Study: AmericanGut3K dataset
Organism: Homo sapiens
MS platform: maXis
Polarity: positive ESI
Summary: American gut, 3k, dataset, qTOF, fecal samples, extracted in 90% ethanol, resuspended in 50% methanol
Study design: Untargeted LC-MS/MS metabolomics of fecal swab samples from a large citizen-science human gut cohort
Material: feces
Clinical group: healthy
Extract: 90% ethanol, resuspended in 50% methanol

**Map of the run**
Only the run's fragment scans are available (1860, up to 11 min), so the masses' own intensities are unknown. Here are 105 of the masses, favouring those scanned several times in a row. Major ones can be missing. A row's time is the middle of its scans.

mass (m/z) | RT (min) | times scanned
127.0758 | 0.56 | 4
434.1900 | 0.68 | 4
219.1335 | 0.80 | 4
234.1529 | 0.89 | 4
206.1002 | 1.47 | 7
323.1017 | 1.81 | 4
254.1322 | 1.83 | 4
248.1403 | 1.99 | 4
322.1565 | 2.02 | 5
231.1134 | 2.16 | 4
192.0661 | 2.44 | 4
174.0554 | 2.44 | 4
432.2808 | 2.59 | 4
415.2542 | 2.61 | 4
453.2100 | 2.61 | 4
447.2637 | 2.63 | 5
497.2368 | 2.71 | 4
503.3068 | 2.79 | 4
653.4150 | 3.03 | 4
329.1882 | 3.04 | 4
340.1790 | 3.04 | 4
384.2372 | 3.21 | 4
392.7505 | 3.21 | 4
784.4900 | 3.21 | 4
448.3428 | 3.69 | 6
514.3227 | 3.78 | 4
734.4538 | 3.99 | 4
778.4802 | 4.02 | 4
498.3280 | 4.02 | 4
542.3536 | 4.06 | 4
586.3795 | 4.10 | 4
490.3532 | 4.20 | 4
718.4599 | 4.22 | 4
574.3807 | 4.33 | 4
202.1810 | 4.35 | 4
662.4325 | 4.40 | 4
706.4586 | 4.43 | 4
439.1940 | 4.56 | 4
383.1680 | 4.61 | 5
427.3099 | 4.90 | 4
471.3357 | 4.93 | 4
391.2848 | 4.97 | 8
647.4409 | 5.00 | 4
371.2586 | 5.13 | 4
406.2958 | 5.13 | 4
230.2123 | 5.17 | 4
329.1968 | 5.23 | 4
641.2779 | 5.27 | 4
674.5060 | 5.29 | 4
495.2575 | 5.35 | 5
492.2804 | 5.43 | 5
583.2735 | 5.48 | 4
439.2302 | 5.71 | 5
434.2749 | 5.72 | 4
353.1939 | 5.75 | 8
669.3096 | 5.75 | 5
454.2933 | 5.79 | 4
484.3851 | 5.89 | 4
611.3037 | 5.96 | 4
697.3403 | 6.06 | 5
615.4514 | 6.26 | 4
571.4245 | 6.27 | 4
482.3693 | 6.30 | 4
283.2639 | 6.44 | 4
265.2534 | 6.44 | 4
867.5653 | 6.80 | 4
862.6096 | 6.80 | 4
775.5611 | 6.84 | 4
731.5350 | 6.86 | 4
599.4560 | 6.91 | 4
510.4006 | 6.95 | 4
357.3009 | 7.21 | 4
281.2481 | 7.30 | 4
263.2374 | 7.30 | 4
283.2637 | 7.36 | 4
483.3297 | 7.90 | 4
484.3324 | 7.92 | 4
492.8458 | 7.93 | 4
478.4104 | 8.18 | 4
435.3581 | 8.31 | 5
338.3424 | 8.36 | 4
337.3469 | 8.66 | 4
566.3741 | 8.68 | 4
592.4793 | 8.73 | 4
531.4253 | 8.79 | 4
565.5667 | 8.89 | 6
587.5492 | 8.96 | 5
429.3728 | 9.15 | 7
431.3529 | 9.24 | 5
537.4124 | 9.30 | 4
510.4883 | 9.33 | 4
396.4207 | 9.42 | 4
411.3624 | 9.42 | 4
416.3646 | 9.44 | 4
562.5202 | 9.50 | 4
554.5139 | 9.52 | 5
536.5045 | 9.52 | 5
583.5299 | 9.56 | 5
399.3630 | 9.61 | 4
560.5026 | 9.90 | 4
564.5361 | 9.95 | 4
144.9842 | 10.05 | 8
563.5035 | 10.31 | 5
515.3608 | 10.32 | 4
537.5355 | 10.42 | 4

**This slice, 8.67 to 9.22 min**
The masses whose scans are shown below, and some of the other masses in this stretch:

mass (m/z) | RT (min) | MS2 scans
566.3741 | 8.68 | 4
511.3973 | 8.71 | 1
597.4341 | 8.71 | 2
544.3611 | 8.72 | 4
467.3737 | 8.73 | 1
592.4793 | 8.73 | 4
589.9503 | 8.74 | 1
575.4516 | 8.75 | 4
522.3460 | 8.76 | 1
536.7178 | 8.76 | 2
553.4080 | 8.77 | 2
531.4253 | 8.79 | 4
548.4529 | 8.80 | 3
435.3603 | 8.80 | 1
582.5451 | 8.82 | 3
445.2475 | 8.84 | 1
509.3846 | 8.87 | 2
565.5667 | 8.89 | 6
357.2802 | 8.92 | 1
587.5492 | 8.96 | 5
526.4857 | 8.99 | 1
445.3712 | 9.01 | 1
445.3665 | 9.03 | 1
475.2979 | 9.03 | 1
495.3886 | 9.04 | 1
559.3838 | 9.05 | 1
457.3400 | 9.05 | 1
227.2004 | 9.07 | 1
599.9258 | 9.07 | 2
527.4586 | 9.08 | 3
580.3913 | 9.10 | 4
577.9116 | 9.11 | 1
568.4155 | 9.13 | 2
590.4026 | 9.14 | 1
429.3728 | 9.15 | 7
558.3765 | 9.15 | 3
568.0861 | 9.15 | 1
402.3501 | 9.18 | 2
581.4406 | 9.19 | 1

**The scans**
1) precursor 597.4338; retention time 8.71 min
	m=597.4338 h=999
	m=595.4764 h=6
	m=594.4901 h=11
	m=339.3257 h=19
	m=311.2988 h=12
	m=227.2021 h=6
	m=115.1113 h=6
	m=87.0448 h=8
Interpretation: Ion formula probably C32H62NaO8+. This ion alone may not settle the call. Confidence 0.78.
Annotated peaks:
  87.0448 = C4H7O2+
  115.1113 = C7H15O+
  227.2021 = C14H27O2+
  339.3257 = C22H43O2+
  597.4338 = C32H62NaO8+ (precursor)

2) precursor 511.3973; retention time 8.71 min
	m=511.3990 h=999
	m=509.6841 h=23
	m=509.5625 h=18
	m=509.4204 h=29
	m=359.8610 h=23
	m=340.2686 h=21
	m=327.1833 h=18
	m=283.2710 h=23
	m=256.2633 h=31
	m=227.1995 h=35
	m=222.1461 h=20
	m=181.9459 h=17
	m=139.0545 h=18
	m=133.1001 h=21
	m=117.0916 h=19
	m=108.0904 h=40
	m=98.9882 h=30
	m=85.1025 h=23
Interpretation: Ion formula probably C28H56NaO6+.

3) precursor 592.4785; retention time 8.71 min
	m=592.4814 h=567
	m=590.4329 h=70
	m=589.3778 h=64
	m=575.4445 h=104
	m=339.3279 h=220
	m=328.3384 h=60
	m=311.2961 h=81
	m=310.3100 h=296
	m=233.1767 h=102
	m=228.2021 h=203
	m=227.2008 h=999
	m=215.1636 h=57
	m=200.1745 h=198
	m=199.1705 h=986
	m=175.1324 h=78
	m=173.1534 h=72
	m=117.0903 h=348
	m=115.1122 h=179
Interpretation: Ion formula probably C32H66NO8+. This ion alone may not settle the call. Confidence 0.76.
Annotated peaks:
  115.1122 = C7H15O+
  173.1534 = C10H21O2+
  175.1324 = C9H19O3+
  199.1705 = C12H23O2+
  215.1636 = C12H23O3+
  227.2008 = C14H27O2+
  233.1767 = C12H25O4+
  310.3100 = C20H40NO+
  311.2961 = C20H39O2+
  339.3279 = C22H43O2+
  592.4814 = C32H66NO8+ (precursor)

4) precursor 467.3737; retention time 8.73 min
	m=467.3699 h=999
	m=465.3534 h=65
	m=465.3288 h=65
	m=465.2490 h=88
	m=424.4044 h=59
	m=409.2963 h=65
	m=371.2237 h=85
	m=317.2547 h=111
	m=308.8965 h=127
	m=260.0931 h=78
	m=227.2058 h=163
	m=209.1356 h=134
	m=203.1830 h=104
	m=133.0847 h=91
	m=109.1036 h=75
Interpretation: Ion formula probably C26H52NaO5+. This ion alone may not settle the call.

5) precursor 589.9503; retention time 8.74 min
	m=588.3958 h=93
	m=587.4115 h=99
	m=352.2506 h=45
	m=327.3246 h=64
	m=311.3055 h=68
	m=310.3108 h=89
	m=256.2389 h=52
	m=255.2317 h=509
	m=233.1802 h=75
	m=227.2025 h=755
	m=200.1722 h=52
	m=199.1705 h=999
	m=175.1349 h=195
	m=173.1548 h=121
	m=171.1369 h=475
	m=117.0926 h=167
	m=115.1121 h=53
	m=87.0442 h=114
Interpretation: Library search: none. No formula scored well. Fragments with one fitting formula: 173.1548 C10H21O2+, 115.1121 C7H15O+, 87.0442 C4H7O2+.

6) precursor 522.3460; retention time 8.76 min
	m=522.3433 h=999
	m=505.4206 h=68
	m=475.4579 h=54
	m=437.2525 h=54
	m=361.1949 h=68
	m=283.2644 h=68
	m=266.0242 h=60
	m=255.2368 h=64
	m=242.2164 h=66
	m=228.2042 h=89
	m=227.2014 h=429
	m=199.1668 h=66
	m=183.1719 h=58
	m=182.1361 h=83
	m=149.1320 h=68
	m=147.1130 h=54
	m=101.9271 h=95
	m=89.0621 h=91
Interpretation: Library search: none. No formula scored well. Fragments with one fitting formula: 149.1320 C11H17+, 147.1130 C6H15N2O2+.

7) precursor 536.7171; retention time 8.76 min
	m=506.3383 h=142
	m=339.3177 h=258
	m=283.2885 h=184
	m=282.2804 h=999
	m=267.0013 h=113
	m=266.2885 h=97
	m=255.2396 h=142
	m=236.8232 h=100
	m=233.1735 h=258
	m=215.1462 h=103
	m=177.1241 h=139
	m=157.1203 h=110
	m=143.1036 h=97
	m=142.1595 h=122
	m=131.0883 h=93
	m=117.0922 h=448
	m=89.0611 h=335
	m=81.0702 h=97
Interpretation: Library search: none. No formula scored well. Fragments with one fitting formula: 142.1595 C9H20N+, 117.0922 C6H13O2+, 81.0702 C6H9+.

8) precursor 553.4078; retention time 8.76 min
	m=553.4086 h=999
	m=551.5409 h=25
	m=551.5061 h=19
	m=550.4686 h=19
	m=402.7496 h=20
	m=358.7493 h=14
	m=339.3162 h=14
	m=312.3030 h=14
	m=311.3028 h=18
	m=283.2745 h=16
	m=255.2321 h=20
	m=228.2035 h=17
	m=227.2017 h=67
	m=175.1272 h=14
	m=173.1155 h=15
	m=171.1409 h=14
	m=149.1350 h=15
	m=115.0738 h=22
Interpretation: Composition C30H58NaO7+; not identified further. This ion alone may not settle the call.

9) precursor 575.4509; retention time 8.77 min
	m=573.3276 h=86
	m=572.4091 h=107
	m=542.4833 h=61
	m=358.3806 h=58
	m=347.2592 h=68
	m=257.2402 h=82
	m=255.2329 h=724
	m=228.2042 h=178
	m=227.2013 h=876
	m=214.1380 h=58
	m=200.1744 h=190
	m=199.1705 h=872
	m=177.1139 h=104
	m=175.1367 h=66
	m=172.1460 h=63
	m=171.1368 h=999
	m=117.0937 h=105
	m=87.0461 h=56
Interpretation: Composition C32H63O8+; not identified further. A better scan would help confirm this. Confidence 0.92.
Annotated peaks:
  199.1705 = C12H23O2+
  227.2013 = C14H27O2+
  255.2329 = C16H31O2+
Structure candidates for C32H62O8 [M+H]+, most likely first:
  CCCCCCCCCCCC(=O)OCCOCCOCCOCCOCCOC(=O)CCCCCCCCC: 0.10
  other: 0.90

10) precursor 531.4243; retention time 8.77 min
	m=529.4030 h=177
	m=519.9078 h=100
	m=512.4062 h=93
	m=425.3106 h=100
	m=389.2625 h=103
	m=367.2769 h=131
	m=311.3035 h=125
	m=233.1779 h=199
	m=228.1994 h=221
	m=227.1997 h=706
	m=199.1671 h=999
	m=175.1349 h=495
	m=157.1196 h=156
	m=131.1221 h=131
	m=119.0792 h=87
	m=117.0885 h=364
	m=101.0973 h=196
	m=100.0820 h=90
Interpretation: Composition C30H59O7+; not identified further. A better scan would help confirm this. Some main peaks are unassigned, so the spectrum may be mixed.

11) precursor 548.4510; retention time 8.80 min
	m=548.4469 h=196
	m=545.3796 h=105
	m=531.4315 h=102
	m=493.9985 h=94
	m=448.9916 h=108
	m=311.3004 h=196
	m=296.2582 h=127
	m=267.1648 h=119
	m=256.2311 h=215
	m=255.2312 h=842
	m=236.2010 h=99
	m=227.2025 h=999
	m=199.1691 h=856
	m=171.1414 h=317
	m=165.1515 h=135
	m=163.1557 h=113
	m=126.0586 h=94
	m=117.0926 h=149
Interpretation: Ion formula probably C30H62NO7+. A better scan would help confirm this. Confidence 0.79.
Annotated peaks:
  199.1691 = C12H23O2+
  227.2025 = C14H27O2+
  236.2010 = C15H26NO+
  255.2312 = C16H31O2+
  296.2582 = C18H34NO2+

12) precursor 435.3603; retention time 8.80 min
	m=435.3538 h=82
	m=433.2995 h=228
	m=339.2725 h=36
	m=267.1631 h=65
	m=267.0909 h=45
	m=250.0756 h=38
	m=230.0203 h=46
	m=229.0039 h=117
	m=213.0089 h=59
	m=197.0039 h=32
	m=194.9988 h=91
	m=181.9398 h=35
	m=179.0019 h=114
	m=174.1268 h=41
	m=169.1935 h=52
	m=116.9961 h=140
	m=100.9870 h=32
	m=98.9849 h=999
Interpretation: Tentatively Tris(2-ethylhexyl)phosphate, CCCCC(CC)COP(=O)(OCC(CC)CCCC)OCC(CC)CCCC (C24H51O4P, [M+H]+). Confidence 0.63.
Annotated peaks:
  98.9849 = H4O4P+
Structure candidates for C24H51O4P [M+H]+, most likely first:
  Tris(2-ethylhexyl)phosphate, CCCCC(CC)COP(=O)(OCC(CC)CCCC)OCC(CC)CCCC: 0.63
  dodecyl dihexyl phosphate, CCCCCCCCCCCCOP(=O)(OCCCCCC)OCCCCCC: 0.08
  trioctyl phosphate, CCCCCCCCOP(=O)(OCCCCCCCC)OCCCCCCCC: 0.06
  didodecyl hydrogen phosphate, CCCCCCCCCCCCOP(=O)(O)OCCCCCCCCCCCC: 0.03
  other: 0.20

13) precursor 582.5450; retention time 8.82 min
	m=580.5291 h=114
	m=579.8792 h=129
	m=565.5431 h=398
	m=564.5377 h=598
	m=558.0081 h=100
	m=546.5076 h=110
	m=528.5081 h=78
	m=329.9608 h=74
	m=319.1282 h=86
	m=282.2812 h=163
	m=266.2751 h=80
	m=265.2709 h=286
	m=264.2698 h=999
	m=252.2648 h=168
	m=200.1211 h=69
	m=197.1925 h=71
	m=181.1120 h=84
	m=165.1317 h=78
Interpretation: Likely the lipid Cer 36:1;O3 (C36H71NO4, [M+H]+). Confidence 0.75.
Annotated peaks:
  264.2698 = C18H34N+
  282.2812 = C18H36NO+
  564.5377 = C36H70NO3+ (H2O lost)

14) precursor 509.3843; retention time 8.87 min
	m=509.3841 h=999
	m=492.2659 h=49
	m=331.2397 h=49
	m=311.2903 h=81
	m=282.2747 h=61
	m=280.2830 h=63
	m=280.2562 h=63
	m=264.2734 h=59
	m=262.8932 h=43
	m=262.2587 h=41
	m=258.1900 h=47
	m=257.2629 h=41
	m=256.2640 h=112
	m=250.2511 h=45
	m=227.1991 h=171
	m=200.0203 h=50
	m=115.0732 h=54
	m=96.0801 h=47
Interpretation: Ion formula probably C30H53O6+. A better scan would help confirm this.

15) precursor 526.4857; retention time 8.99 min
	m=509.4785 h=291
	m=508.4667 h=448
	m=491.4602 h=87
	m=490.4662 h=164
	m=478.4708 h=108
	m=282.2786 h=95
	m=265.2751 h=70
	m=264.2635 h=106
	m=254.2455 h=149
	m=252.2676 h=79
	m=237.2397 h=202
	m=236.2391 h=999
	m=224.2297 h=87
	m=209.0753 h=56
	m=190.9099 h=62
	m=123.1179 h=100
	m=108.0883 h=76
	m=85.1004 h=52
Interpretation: Composition C32H64NO4+; not identified further. A better scan would help confirm this.

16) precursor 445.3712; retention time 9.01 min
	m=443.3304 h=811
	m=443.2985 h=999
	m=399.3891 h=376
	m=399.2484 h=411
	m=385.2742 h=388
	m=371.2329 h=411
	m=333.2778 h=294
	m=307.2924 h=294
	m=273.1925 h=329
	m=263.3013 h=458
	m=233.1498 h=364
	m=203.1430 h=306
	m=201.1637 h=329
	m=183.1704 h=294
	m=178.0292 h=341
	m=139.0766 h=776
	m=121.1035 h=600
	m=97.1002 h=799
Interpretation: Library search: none. No formula scored well. Fragments with one fitting formula: 139.0766 C8H11O2+.

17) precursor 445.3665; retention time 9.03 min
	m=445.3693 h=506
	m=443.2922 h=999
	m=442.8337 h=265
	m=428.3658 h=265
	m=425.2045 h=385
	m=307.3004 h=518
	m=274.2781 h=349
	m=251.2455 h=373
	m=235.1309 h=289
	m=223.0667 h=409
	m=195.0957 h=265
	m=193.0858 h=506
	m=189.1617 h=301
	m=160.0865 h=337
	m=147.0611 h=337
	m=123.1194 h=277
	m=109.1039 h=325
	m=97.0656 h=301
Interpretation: Composition C29H49O3+; not identified further. A better scan would help confirm this.

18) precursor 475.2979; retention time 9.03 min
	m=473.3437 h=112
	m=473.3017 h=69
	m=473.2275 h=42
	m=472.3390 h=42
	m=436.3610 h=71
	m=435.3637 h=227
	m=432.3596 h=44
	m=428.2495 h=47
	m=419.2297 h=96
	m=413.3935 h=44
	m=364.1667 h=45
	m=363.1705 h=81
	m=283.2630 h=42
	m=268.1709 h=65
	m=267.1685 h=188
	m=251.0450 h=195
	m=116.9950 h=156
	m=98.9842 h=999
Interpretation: Ion formula probably C28H44O4P+. A better scan would help confirm this. Confidence 0.88.
Annotated peaks:
  98.9842 = H4O4P+
Structure candidates for C28H43O4P [M+H]+, most likely first:
  CC(C)(C)CC(C)(C)c1ccc(OP(=O)(O)Oc2ccc(C(C)(C)CC(C)(C)C)cc2)cc1: 0.12
  bis(2,4-ditert-butylphenyl) hydrogen phosphate, CC(C)(C)c1ccc(OP(=O)(O)Oc2ccc(C(C)(C)C)cc2C(C)(C)C)c(C(C)(C)C)c1: 0.04
  other: 0.84

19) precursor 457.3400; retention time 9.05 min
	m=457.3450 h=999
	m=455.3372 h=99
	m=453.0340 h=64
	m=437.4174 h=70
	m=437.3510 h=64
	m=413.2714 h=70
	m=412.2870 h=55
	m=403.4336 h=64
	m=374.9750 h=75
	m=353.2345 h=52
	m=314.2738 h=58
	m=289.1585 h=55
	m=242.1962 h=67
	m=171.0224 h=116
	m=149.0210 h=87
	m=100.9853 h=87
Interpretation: Ion formula probably C28H45N2O3+. A better scan would help confirm this.

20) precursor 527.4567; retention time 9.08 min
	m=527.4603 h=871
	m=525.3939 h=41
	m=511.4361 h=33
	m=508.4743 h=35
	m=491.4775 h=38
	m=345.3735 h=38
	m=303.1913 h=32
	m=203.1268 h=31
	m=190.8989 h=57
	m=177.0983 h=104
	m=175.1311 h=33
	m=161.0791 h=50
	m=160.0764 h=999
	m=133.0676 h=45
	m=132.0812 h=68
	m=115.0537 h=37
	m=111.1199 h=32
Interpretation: [M+H]+ of C34H58N2O2; a weak lead is N-lignoceroyl-5-hydroxytryptamide, CCCCCCCCCCCCCCCCCCCCCCCC(=O)NCCc1c[nH]c2ccc(O)cc12 or something close to it. Confidence 0.54. Class: Indoles and derivatives. A better scan would help confirm this.
Annotated peaks:
  132.0812 = C9H10N+
  160.0764 = C10H10NO+
  527.4603 = C34H59N2O2+ (precursor)

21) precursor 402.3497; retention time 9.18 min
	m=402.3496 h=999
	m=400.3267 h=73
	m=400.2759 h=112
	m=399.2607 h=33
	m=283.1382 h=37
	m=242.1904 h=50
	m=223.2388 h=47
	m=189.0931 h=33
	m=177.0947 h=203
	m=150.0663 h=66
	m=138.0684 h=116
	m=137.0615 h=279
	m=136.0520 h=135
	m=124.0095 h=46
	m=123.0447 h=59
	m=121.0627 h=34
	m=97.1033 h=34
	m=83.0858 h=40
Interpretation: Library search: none. No formula scored well. Fragments with one fitting formula: 123.0447 C7H7O2+, 83.0858 C6H11+.

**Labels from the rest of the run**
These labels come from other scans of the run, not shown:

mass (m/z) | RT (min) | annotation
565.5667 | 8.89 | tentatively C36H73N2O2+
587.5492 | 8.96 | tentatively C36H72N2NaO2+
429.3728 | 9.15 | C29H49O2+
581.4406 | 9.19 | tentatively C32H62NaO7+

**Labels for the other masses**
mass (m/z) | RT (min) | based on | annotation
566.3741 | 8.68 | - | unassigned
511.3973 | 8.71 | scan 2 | tentatively C28H56NaO6+
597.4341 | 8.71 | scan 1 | tentatively C32H62NaO8+
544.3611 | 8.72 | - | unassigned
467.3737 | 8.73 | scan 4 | tentatively C26H52NaO5+
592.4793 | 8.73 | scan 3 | tentatively C32H66NO8+
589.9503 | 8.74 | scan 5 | unassigned
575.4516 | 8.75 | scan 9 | probably C32H63O8+
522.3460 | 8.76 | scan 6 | unassigned
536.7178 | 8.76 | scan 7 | unassigned
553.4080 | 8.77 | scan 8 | probably C30H58NaO7+
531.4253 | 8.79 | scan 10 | probably C30H59O7+ (the spectrum may be mixed)
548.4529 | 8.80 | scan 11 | tentatively C30H62NO7+
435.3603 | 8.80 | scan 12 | tentatively Tris(2-ethylhexyl)phosphate, C24H51O4P [M+H]+, usually a lab contaminant
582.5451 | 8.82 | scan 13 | likely Cer 36:1;O3, C36H71NO4 [M+H]+
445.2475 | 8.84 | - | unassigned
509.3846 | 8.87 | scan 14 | tentatively C30H53O6+
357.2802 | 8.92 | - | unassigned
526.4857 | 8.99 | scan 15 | probably C32H64NO4+
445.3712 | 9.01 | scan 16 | unassigned
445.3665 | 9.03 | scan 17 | probably C29H49O3+
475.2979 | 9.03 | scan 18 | tentatively C28H44O4P+
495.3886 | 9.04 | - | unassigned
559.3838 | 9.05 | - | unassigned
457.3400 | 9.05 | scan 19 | tentatively C28H45N2O3+
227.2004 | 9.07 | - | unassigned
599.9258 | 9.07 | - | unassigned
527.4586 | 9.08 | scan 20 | tentatively N-lignoceroyl-5-hydroxytryptamide or an isomer, C34H58N2O2 [M+H]+
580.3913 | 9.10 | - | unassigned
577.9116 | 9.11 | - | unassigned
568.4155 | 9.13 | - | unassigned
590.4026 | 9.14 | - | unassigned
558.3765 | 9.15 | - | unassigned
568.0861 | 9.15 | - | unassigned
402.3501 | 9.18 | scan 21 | unassigned